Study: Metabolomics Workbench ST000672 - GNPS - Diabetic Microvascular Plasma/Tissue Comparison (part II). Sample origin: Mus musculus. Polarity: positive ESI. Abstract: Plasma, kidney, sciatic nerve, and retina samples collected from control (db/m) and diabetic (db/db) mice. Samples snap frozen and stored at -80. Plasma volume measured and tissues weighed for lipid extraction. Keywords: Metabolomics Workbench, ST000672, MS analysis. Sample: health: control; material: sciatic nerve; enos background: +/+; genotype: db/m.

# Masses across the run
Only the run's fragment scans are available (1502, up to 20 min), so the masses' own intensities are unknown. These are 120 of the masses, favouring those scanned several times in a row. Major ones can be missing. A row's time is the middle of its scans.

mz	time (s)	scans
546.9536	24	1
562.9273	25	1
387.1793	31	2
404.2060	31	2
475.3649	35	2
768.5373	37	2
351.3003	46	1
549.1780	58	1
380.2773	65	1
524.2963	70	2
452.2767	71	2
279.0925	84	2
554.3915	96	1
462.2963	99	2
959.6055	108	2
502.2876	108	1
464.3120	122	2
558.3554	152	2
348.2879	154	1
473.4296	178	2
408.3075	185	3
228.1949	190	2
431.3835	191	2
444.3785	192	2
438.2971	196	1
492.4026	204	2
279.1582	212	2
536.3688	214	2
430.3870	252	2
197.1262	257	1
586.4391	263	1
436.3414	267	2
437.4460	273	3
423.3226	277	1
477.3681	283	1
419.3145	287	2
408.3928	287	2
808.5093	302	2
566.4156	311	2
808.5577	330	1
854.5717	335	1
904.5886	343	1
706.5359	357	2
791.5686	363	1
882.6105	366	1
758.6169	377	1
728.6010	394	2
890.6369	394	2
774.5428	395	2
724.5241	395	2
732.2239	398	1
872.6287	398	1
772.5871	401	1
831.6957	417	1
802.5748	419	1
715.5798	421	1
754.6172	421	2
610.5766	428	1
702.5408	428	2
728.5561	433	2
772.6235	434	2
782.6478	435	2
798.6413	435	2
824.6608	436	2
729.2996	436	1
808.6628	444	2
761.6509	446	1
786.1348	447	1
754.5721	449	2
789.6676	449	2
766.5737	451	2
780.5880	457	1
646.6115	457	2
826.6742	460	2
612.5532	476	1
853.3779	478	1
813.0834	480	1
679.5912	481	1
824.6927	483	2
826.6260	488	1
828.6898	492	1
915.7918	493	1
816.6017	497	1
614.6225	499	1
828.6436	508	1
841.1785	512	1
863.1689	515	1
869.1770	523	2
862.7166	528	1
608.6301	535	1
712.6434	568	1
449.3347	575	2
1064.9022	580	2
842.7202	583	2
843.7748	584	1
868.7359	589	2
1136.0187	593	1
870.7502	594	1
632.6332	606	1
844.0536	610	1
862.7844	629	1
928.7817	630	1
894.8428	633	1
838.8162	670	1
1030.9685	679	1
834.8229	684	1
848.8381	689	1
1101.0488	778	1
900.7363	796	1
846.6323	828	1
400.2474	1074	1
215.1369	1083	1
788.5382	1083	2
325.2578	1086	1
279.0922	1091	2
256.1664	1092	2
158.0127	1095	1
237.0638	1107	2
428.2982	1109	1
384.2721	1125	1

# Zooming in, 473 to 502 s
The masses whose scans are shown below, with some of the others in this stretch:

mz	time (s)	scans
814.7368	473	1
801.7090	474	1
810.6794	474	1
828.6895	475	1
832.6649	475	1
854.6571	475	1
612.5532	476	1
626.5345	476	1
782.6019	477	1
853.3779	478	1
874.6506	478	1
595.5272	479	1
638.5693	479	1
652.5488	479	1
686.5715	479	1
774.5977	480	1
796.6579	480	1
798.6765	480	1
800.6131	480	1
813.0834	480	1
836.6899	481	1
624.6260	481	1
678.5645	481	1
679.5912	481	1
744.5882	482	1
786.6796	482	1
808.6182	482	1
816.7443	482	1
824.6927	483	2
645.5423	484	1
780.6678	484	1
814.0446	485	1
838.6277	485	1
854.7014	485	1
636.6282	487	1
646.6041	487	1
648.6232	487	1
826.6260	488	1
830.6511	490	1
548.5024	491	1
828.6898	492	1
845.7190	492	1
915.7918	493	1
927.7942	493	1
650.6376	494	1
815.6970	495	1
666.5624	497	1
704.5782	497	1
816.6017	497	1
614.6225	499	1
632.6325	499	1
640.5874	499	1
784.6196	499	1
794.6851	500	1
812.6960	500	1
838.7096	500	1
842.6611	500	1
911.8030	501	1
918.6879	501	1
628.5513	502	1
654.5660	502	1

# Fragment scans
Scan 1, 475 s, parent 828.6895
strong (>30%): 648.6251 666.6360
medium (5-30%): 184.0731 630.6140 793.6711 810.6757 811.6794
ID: C48H94NO9+; most likely C48H93NO9 as [M+H]+. No structure assigned. (p = 0.98). Class: Sphingolipids.
Assigned peaks: 630.6140 C42H80NO2+ (C6H14O7 lost); 648.6251 C42H82NO3+ (C6H12O6 lost); 666.6360 C42H84NO4+ (C6H10O5 lost)

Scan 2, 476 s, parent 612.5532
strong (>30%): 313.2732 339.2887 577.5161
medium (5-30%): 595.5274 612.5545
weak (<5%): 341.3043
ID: DG 16:0_18:1, C37H70O5, [M+NH4]+; diacylglycerol by its class-specific fragments.
Assigned peaks: 313.2732 C19H37O3+; 339.2887 C21H39O3+; 577.5161 C37H69O4+ (H2O + NH3 lost); 595.5274 C37H71O5+ (NH3 lost); 612.5545 C37H74NO5+ (precursor)

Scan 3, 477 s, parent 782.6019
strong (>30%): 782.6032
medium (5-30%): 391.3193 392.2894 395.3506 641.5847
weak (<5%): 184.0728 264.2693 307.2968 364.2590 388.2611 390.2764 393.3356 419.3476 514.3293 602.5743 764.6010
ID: C45H85NO7P+; most likely C45H84NO7P as [M+H]+. No structure assigned. (p = 0.99). Class: Glycerophospholipids.
Assigned peaks: 184.0728 C5H15NO4P+; 391.3193 C25H43O3+; 392.2894 C24H40O4+•; 393.3356 C25H45O3+; 395.3506 C25H47O3+; 514.3293 C27H49NO6P+; 641.5847 C43H77O3+ (C2H8NO4P lost); 782.6032 C45H85NO7P+ (precursor)

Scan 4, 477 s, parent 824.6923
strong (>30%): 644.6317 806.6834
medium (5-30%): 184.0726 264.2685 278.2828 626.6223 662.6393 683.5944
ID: Lipid HexCer 43:2;O2 (C49H93NO8, [M+H]+); chains and positions are not fixed. (p = 0.99).
Assigned peaks: 264.2685 C18H34N+; 278.2828 C19H36N+; 626.6223 C43H80NO+ (C6H14O7 lost); 644.6317 C43H82NO2+ (C6H12O6 lost); 806.6834 C49H92NO7+ (H2O lost)

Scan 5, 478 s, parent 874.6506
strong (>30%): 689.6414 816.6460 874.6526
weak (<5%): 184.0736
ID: C48H93NO10P+; most likely C48H92NO10P as [M+H]+. No structure assigned. (p = 1.00). Class: Glycerophospholipids.
Assigned peaks: 184.0736 C5H15NO4P+; 689.6414 C45H85O4+ (C3H8NO6P lost); 816.6460 C46H91NO8P+ (C2H2O2 lost); 874.6526 C48H93NO10P+ (precursor)

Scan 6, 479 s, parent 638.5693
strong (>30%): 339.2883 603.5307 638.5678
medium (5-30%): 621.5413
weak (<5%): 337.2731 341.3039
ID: diacylglycerol; DG 18:1_18:1; C39H72O5; [M+NH4]+. Chain lengths come from the fragments; sn-positions and double-bond positions are open.
Assigned peaks: 337.2731 C21H37O3+; 339.2883 C21H39O3+; 341.3039 C21H41O3+; 603.5307 C39H71O4+ (H2O + NH3 lost); 621.5413 C39H73O5+ (NH3 lost); 638.5678 C39H76NO5+ (precursor)

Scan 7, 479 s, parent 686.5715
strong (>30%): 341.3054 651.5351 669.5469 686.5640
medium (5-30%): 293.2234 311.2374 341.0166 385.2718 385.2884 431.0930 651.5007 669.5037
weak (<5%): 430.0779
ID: diacylglycerol; DG 18:0_22:6; C43H72O5; [M+NH4]+.
Assigned peaks: 311.2374 C22H31O+; 341.3054 C21H41O3+; 385.2718 C25H37O3+; 651.5351 C43H71O4+ (H2O + NH3 lost); 669.5469 C43H73O5+ (NH3 lost); 686.5640 C43H76NO5+ (precursor)

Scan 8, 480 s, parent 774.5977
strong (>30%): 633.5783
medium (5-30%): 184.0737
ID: Composition C43H85NO8P+; not identified further. (p = 0.96). Class: Glycerophospholipids.
Assigned peaks: 184.0737 C5H15NO4P+; 633.5783 C41H77O4+ (C2H8NO4P lost)

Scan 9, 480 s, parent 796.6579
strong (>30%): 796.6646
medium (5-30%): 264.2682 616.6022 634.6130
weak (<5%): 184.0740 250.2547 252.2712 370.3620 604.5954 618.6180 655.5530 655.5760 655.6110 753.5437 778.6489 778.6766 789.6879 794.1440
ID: C47H90NO8+; most likely C47H89NO8 as [M+H]+. No structure assigned. (p = 0.95).
Assigned peaks: 264.2682 C18H34N+; 616.6022 C41H78NO2+ (C6H12O6 lost); 618.6180 C41H80NO2+ (C6H10O6 lost); 634.6130 C41H80NO3+ (C6H10O5 lost); 655.5530 C39H75O7+ (C8H15NO lost); 796.6646 C47H90NO8+ (precursor)

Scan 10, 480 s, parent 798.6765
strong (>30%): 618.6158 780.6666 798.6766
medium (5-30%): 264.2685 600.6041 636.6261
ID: C47H92NO8+; most likely C47H91NO8 as [M+H]+. No structure assigned. (p = 1.00). Class: Sphingolipids.
Assigned peaks: 264.2685 C18H34N+; 600.6041 C41H78NO+ (C6H14O7 lost); 618.6158 C41H80NO2+ (C6H12O6 lost); 636.6261 C41H82NO3+ (C6H10O5 lost); 780.6666 C47H90NO7+ (H2O lost); 798.6766 C47H92NO8+ (precursor)

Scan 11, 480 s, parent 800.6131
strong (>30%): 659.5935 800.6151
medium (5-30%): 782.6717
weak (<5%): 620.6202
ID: [M+H]+ of PE 40:2, C45H86NO8P (rule-based lipid annotation).
Assigned peaks: 659.5935 C43H79O4+ (C2H8NO4P lost); 800.6151 C45H87NO8P+ (precursor)

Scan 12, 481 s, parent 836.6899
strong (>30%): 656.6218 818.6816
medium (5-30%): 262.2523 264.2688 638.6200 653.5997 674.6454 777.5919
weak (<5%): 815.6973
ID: C50H94NO8+; most likely C50H93NO8 as [M+H]+. No structure assigned. (p = 0.98).
Assigned peaks: 262.2523 C18H32N+; 264.2688 C18H34N+; 656.6218 C40H82NO5+ (C10H12O3 lost); 674.6454 C44H84NO3+ (C6H10O5 lost); 818.6816 C50H92NO7+ (H2O lost)

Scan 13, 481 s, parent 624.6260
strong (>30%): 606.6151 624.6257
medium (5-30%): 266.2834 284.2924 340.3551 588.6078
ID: C40H81NO3, seen as [M+H]+: Cer 40:0;O2.
Assigned peaks: 266.2834 C18H36N+; 340.3551 C22H46NO+; 588.6078 C40H78NO+ (2 H2O lost); 606.6151 C40H80NO2+ (H2O lost)

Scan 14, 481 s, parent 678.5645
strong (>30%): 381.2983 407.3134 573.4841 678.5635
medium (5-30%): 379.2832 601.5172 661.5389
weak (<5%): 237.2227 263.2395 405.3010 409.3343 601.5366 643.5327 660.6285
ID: C41H76NO6+; most likely C41H72O6 as [M+NH4]+. No structure assigned. (p = 0.99). Class: Glycerolipids.
Assigned peaks: 379.2832 C23H39O4+; 381.2983 C23H41O4+; 407.3134 C25H43O4+; 573.4841 C37H65O4+ (C4H11NO2 lost); 601.5172 C39H69O4+ (C2H7NO2 lost); 661.5389 C41H73O6+ (NH3 lost); 678.5635 C41H76NO6+ (precursor)

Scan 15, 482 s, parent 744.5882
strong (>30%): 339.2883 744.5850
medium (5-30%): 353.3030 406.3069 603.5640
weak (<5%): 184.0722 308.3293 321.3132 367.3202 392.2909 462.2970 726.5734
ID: Composition C42H83NO7P+; not identified further. (p = 0.99). Class: Glycerophospholipids.
Assigned peaks: 184.0722 C5H15NO4P+; 321.3132 C22H41O+; 339.2883 C21H39O3+; 353.3030 C22H41O3+; 392.2909 C20H43NO4P+; 406.3069 C21H45NO4P+; 462.2970 C23H45NO6P+; 744.5850 C42H83NO7P+ (precursor)

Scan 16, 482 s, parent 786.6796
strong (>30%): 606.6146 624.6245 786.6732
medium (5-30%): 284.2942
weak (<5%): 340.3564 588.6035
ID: Level 3: C46H91NO8 | [M+H]+ | HexCer 40:0;O2 or isomer. Compound class: hexosylceramide.
Assigned peaks: 284.2942 C18H38NO+; 340.3564 C22H46NO+; 606.6146 C40H80NO2+ (C6H12O6 lost); 624.6245 C40H82NO3+ (C6H10O5 lost); 786.6732 C46H92NO8+ (precursor)

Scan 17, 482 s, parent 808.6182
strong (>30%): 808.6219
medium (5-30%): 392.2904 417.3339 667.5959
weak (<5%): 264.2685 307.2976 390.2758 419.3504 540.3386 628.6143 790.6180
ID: C47H87NO7P+; most likely C47H86NO7P as [M+H]+. No structure assigned. (p = 0.97).
Assigned peaks: 390.2758 C20H41NO4P+; 392.2904 C20H43NO4P+; 417.3339 C27H45O3+; 419.3504 C27H47O3+; 808.6219 C47H87NO7P+ (precursor)

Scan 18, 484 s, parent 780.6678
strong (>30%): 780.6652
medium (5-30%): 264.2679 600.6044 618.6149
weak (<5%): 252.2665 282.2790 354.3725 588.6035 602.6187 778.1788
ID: Elutes with scan 10, and the two masses fit one molecule, C47H91NO8, as [M+H]+ there and [M+H-H2O]+ here. The ion is then C47H90NO7+.
Assigned peaks: 264.2679 C18H34N+; 282.2790 C18H36NO+; 354.3725 C23H48NO+; 588.6035 C40H78NO+ (C7H12O6 lost); 600.6044 C41H78NO+ (C6H12O6 lost); 618.6149 C41H80NO2+ (C6H10O5 lost); 780.6652 C47H90NO7+ (precursor)

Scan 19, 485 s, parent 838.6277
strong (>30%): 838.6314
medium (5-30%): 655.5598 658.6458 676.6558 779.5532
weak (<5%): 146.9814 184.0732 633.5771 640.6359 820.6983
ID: Probably PC 38:1, C46H90NO8P, as [M+Na]+. (p = 0.86).
Assigned peaks: 146.9814 C2H5NaO4P+; 779.5532 C43H81NaO8P+ (C3H9N lost); 838.6314 C46H90NNaO8P+ (precursor)

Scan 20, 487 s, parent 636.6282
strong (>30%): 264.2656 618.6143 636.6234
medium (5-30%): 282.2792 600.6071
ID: C41H82NO3+; most likely C41H81NO3 as [M+H]+. No structure assigned. (p = 0.99). Class: Sphingolipids.
Assigned peaks: 282.2792 C18H36NO+; 600.6071 C41H78NO+ (2 H2O lost); 618.6143 C41H80NO2+ (H2O lost); 636.6234 C41H82NO3+ (precursor)

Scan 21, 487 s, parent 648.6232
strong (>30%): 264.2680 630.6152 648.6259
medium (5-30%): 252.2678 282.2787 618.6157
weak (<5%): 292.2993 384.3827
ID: The fragments point to ceramide: Cer 18:1;O2/24:1, C42H81NO3, [M+H]+.
Assigned peaks: 252.2678 C17H34N+; 264.2680 C18H34N+; 282.2787 C18H36NO+; 292.2993 C20H38N+; 384.3827 C24H50NO2+; 618.6157 C41H80NO2+ (CH2O lost); 630.6152 C42H80NO2+ (H2O lost); 648.6259 C42H82NO3+ (precursor)

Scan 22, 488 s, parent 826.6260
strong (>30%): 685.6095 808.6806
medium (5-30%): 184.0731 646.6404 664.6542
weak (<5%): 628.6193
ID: Composition C47H89NO8P+; not identified further. (p = 0.91). Class: Glycerophospholipids.
Assigned peaks: 184.0731 C5H15NO4P+; 685.6095 C45H81O4+ (C2H8NO4P lost)

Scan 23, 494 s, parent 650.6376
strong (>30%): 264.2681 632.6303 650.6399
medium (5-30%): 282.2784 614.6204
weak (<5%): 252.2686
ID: C42H84NO3+; most likely C42H83NO3 as [M+H]+. No structure assigned. (p = 0.99). Class: Sphingolipids.
Assigned peaks: 252.2686 C17H34N+; 264.2681 C18H34N+; 282.2784 C18H36NO+; 614.6204 C42H80NO+ (2 H2O lost); 632.6303 C42H82NO2+ (H2O lost); 650.6399 C42H84NO3+ (precursor)

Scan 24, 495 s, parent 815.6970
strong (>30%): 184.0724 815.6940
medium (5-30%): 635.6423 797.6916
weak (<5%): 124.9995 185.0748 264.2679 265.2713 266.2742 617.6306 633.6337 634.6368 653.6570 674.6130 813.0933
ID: Lipid: SM 42:1;O2 (C47H95N2O6P, [M+H]+). Sum composition; the individual chains are not resolved.
Assigned peaks: 124.9995 C2H6O4P+; 184.0724 C5H15NO4P+; 264.2679 C18H34N+; 617.6306 C41H81N2O+ (C6H15O5P lost); 633.6337 C46H81+; 635.6423 C41H83N2O2+ (C6H13O4P lost); 797.6916 C47H94N2O5P+ (H2O lost); 815.6940 C47H96N2O6P+ (precursor)

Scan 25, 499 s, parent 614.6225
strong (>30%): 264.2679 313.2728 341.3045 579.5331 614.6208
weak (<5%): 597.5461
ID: Composition C42H80NO+; not identified further. This ion alone may not settle the call.

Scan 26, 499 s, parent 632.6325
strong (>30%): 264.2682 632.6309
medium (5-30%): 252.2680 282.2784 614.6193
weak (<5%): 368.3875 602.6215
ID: Composition C42H82NO2+; not identified further. (p = 1.00). Class: Sphingolipids.
Assigned peaks: 252.2680 C17H34N+; 264.2682 C18H34N+; 282.2784 C18H36NO+; 368.3875 C24H50NO+; 602.6215 C41H80NO+ (CH2O lost); 614.6193 C42H80NO+ (H2O lost); 632.6309 C42H82NO2+ (precursor)

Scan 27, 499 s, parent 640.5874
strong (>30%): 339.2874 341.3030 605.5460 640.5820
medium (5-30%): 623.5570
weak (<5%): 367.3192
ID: DG 18:0_18:1, C39H74O5, [M+NH4]+; diacylglycerol by its class-specific fragments.
Assigned peaks: 339.2874 C21H39O3+; 341.3030 C21H41O3+; 605.5460 C39H73O4+ (H2O + NH3 lost); 623.5570 C39H75O5+ (NH3 lost); 640.5820 C39H78NO5+ (precursor)

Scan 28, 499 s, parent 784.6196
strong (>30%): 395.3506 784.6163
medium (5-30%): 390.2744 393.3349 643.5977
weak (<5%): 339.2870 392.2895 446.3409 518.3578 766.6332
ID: C45H87NO7P+; most likely C45H86NO7P as [M+H]+. No structure assigned. (p = 0.99).
Assigned peaks: 339.2870 C21H39O3+; 390.2744 C20H41NO4P+; 392.2895 C24H40O4+•; 393.3349 C25H45O3+; 395.3506 C25H47O3+; 518.3578 C27H53NO6P+; 784.6163 C45H87NO7P+ (precursor)

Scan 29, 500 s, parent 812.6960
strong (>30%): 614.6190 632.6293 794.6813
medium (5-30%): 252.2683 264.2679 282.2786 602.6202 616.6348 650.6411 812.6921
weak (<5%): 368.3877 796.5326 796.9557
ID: Composition C48H94NO8+; not identified further. (p = 1.00). Class: Sphingolipids.
Assigned peaks: 252.2683 C17H34N+; 264.2679 C18H34N+; 282.2786 C18H36NO+; 368.3877 C24H50NO+; 602.6202 C41H80NO+; 614.6190 C42H80NO+ (C6H14O7 lost); 616.6348 C42H82NO+ (C6H12O7 lost); 632.6293 C46H80+•; 650.6411 C42H84NO3+ (C6H10O5 lost); 794.6813 C48H92NO7+ (H2O lost); 812.6921 C48H94NO8+ (precursor)

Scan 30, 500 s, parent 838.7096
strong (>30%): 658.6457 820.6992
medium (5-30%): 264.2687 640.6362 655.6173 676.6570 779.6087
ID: C50H96NO8+; most likely C50H95NO8 as [M+H]+. No structure assigned. (p = 0.99). Class: Sphingolipids.
Assigned peaks: 264.2687 C18H34N+; 658.6457 C44H84NO2+ (C6H12O6 lost); 676.6570 C44H86NO3+ (C6H10O5 lost); 820.6992 C50H94NO7+ (H2O lost)

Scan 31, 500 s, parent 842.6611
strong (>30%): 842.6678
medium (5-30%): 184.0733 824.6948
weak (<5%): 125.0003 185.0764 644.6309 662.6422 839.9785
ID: [M+H]+ of PC 40:2, C48H92NO8P (rule-based lipid annotation).
Assigned peaks: 125.0003 C2H6O4P+; 184.0733 C5H15NO4P+; 644.6309 C43H82NO2+ (C5H11O6P lost); 662.6422 C43H84NO3+ (C5H9O5P lost); 842.6678 C48H93NO8P+ (precursor)

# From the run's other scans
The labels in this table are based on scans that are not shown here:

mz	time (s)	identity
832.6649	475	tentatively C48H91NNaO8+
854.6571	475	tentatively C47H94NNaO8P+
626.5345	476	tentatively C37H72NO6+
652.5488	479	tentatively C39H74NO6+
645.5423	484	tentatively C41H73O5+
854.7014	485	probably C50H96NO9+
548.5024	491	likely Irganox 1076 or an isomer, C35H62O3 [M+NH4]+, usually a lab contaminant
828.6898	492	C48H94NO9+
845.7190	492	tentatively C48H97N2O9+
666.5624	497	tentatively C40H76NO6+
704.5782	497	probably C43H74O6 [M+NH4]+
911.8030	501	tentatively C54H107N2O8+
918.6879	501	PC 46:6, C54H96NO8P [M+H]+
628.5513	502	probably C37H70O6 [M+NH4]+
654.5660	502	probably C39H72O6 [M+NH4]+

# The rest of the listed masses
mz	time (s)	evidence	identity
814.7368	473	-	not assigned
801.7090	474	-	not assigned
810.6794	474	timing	probably [M+H-H2O]+ of the molecule that gives 828.6895 (C48H93NO9)
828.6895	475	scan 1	probably C48H93NO9 [M+H]+
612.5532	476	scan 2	DG 16:0_18:1, C37H70O5 [M+NH4]+
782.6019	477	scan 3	probably C45H84NO7P [M+H]+
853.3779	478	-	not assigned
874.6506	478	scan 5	probably C48H92NO10P [M+H]+
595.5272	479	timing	probably [M+H]+ of the molecule that gives 612.5532 (DG 16:0_18:1)
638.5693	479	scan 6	DG 18:1_18:1, C39H72O5 [M+NH4]+
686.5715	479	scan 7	DG 18:0_22:6, C43H72O5 [M+NH4]+
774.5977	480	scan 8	C43H85NO8P+
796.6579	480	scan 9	probably C47H89NO8 [M+H]+
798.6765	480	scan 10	probably C47H91NO8 [M+H]+
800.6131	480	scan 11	PE 40:2, C45H86NO8P [M+H]+
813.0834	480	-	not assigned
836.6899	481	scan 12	probably C50H93NO8 [M+H]+
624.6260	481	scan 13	putatively Cer 40:0;O2, C40H81NO3 [M+H]+
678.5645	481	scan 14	probably C41H72O6 [M+NH4]+
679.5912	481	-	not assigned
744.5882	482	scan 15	C42H83NO7P+
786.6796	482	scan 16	tentatively HexCer 40:0;O2 or an isomer, C46H91NO8 [M+H]+
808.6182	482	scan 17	probably C47H86NO7P [M+H]+
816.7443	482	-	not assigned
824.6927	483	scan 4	HexCer 43:2;O2, C49H93NO8 [M+H]+
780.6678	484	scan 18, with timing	probably [M+H-H2O]+ of the molecule that gives 798.6765 (C47H91NO8)
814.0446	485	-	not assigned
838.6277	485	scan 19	likely PC 38:1, C46H90NO8P [M+Na]+
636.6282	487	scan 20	probably C41H81NO3 [M+H]+
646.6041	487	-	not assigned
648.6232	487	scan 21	Cer 18:1;O2/24:1, C42H81NO3 [M+H]+
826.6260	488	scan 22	C47H89NO8P+
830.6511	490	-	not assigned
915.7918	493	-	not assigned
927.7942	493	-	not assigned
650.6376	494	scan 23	probably C42H83NO3 [M+H]+
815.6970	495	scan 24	SM 42:1;O2, C47H95N2O6P [M+H]+
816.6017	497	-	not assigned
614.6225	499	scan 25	probably C42H80NO+
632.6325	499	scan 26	C42H82NO2+
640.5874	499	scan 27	DG 18:0_18:1, C39H74O5 [M+NH4]+
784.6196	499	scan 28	probably C45H86NO7P [M+H]+
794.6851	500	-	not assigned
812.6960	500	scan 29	C48H94NO8+
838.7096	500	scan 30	probably C50H95NO8 [M+H]+
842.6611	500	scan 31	PC 40:2, C48H92NO8P [M+H]+

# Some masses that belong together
- At 475 s, 2 masses probably come from one molecule, C48H93NO9: 828.6895 [M+H]+ and 810.6794 [M+H-H2O]+.
- At 476 s, 2 masses probably come from one molecule, DG 16:0_18:1 (C37H70O5): 612.5532 [M+NH4]+ and 595.5272 [M+H]+.
- At 480 s, 2 masses probably come from one molecule, C47H91NO8: 798.6765 [M+H]+ and 780.6678 [M+H-H2O]+.